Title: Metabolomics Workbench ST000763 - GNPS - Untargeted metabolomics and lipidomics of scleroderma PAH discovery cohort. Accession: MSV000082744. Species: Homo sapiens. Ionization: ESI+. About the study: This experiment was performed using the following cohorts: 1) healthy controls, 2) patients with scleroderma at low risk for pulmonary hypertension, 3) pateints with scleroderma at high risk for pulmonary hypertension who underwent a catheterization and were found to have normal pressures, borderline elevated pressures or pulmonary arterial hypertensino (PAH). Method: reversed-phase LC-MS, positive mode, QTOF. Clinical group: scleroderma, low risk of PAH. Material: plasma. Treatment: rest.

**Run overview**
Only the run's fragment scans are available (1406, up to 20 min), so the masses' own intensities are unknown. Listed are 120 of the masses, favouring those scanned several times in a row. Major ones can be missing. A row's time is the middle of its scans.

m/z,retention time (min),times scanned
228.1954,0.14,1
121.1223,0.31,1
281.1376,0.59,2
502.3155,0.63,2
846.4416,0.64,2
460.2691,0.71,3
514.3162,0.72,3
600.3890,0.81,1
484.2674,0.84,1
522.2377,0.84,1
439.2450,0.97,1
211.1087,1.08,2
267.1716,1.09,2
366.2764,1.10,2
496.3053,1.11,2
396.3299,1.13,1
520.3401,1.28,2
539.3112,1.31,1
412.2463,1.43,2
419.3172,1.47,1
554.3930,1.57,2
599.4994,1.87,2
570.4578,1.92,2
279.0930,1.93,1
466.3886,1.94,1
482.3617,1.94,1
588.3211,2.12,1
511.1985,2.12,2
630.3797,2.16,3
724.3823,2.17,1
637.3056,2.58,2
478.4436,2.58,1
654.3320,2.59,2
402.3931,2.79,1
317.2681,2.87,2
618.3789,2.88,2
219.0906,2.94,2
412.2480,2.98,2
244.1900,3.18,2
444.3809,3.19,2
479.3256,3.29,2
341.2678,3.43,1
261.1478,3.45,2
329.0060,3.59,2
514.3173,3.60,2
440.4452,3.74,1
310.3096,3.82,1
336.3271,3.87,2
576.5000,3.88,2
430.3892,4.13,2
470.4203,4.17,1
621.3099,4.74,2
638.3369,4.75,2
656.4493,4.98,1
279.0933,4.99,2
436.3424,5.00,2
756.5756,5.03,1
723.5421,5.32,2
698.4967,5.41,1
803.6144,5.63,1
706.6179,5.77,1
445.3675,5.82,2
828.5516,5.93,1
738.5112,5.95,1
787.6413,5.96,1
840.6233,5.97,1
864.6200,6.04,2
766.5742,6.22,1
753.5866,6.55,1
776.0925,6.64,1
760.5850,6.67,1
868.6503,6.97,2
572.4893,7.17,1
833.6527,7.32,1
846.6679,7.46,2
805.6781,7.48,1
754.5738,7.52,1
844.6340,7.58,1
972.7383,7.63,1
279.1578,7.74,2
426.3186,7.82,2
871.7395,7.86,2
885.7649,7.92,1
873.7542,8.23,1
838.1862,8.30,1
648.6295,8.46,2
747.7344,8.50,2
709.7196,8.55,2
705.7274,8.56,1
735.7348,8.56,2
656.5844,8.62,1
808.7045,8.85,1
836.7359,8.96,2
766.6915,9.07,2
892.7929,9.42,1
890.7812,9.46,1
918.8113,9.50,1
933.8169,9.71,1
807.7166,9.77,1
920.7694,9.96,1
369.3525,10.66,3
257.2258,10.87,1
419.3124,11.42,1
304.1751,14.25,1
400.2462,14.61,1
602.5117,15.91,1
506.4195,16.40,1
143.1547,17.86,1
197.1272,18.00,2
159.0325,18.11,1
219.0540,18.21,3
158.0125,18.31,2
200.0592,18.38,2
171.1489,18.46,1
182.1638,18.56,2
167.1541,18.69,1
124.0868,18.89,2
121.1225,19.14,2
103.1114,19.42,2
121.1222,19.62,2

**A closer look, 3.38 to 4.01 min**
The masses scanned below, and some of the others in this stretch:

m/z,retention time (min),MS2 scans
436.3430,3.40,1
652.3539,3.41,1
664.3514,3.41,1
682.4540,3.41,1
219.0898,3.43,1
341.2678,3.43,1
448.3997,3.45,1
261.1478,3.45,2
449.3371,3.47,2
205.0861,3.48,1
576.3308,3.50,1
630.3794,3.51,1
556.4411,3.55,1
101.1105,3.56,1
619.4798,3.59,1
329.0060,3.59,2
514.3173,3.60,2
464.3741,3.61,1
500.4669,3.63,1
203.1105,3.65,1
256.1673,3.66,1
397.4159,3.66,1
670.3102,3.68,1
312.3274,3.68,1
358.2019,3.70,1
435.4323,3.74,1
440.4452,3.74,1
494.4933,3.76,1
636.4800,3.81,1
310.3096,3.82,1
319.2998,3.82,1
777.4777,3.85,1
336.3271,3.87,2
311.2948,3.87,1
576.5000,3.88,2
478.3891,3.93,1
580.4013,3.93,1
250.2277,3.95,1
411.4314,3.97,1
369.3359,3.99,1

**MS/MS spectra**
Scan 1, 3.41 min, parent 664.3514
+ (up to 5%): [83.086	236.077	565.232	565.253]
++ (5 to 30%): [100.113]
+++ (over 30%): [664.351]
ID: Small ions: 100.113 C6H14N+, 83.086 C6H11+.

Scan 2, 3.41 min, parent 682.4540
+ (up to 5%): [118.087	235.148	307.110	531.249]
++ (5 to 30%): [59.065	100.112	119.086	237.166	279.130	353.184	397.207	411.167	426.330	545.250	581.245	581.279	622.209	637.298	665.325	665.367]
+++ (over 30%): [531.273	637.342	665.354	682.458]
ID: Small ions: 119.086 C9H11+, 100.112 C6H14N+.

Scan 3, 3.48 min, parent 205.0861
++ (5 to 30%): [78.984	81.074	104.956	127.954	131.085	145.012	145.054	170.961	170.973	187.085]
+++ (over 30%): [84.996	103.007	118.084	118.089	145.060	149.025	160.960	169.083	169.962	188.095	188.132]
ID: Ion formula probably C12H13O3+. This spectrum alone may not be enough to confirm it. Much of the strong signal is not assigned to this ion.

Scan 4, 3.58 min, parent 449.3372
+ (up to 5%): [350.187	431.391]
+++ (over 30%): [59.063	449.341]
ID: Ion formula probably C26H45N2O4+. This scan alone may not settle the call.

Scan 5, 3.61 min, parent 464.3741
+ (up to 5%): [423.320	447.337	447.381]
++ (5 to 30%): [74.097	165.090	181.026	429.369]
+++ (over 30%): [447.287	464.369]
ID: Ion formula probably C28H50NO4+. This scan alone may not settle the call. Much of the strong signal is not assigned to this ion.

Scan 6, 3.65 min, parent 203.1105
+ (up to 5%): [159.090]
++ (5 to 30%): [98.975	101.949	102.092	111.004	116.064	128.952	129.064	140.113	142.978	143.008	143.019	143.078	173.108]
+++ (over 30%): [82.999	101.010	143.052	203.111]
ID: Unassigned.

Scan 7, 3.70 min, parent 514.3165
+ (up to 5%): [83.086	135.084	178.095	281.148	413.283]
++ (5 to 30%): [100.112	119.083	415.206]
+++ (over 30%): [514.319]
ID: Small ions: 100.112 C6H14N+, 83.086 C6H11+.

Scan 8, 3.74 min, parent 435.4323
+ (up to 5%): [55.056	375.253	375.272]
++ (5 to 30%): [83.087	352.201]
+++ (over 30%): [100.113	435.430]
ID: C28H55N2O+; most likely C28H54N2O as [M+H]+. No structure assigned. Confidence 0.74.
Peaks:
- 100.113 C6H14N+
- 435.430 C28H55N2O+ (precursor)

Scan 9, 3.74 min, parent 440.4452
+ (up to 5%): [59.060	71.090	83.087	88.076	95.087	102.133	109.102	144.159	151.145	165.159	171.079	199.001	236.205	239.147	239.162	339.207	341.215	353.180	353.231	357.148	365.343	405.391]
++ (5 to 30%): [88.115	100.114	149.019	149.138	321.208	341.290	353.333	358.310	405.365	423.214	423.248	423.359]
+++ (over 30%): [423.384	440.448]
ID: Small ions: 109.102 C8H13+, 95.087 C7H11+, 88.076 C4H10NO+, 59.060 C2H7N2+.

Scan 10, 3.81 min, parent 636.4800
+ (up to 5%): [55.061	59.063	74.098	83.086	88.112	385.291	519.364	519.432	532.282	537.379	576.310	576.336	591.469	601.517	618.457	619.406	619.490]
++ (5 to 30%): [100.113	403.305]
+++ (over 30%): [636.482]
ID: Small ions: 100.113 C6H14N+, 88.112 C5H14N+, 83.086 C6H11+.

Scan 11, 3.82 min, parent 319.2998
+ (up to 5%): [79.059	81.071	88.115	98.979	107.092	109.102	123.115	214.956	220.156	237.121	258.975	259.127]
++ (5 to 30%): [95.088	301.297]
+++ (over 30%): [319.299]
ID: Ion formula probably C22H39O+. Another ion of the same compound would help confirm this.

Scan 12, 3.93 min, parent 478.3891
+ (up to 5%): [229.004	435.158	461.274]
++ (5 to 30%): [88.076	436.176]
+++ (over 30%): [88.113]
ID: Candidate ion formulas, none certain: C29H52NO4+ 0.70. Under C29H52NO4+: assigned ions: 88.113 C5H14N+, 88.076 C4H10NO+.

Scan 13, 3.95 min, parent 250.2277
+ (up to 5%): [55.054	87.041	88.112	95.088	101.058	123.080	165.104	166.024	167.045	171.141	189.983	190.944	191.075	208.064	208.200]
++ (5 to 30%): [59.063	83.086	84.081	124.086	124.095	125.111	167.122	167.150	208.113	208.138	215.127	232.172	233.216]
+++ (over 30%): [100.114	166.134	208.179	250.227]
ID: Small ions: 166.134 C9H16N3+, 88.112 C5H14N+, 84.081 C5H10N+, 83.086 C6H11+, 55.054 C4H7+.

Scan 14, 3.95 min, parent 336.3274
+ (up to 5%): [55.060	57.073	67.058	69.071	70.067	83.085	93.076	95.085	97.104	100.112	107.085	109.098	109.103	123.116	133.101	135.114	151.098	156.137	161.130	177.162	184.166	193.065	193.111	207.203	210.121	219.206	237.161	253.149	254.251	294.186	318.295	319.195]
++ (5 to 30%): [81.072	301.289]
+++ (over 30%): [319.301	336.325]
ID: Candidate ion formulas, none certain: C22H42NO+ 0.84. If right, neutral C22H41NO, [M+H]+. Under C22H42NO+: assigned ions: 319.301 C22H39O+, 301.289 C22H37+, 133.101 C10H13+, 107.085 C8H11+, 100.112 C6H14N+, 69.071 C5H9+. Losses from the precursor: NH3 to 319.301.

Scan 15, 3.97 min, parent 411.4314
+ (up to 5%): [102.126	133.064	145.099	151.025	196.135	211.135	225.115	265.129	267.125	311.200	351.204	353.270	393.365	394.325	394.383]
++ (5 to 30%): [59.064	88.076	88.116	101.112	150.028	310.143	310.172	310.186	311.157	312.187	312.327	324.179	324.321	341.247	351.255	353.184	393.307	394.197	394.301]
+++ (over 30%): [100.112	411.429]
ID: Ion formula probably C26H55N2O+.

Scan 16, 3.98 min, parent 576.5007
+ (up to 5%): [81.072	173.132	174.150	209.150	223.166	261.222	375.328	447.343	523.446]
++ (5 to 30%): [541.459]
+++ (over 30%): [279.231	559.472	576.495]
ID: Candidate ion formulas, none certain: C36H66NO4+ 0.91. If right, neutral C36H62O4, [M+NH4]+. Under C36H66NO4+: peaks explained: 559.472 C36H63O4+, 279.231 C18H31O2+.

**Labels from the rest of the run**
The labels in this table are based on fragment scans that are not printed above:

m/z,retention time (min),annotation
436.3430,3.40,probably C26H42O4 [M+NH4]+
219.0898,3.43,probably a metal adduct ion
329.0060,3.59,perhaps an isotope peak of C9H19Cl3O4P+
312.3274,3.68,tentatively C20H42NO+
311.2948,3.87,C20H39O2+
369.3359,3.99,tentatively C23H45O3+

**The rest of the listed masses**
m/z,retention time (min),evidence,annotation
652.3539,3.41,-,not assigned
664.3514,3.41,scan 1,not assigned
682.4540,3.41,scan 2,not assigned
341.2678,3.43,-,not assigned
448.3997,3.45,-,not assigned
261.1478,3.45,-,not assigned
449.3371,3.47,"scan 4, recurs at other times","tentatively C26H45N2O4+ (perhaps background, or a peak's tail)"
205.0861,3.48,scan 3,tentatively C12H13O3+ (the spectrum may be mixed)
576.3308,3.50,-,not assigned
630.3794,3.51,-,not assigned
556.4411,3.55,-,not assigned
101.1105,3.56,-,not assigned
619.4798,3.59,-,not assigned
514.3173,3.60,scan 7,not assigned
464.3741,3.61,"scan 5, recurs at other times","tentatively C28H50NO4+ (the spectrum may be mixed) (perhaps background, or a peak's tail)"
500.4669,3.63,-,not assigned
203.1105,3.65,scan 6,not assigned
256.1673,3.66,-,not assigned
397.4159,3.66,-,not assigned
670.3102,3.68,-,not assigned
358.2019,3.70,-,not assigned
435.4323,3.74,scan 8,probably C28H54N2O [M+H]+
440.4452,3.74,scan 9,not assigned
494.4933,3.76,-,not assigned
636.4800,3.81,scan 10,not assigned
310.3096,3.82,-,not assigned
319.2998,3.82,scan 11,tentatively C22H39O+
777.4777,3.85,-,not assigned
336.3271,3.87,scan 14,not assigned
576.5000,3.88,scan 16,not assigned
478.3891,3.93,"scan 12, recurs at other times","not assigned (perhaps background, or a peak's tail)"
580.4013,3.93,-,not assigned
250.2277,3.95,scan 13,not assigned
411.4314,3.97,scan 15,tentatively C26H55N2O+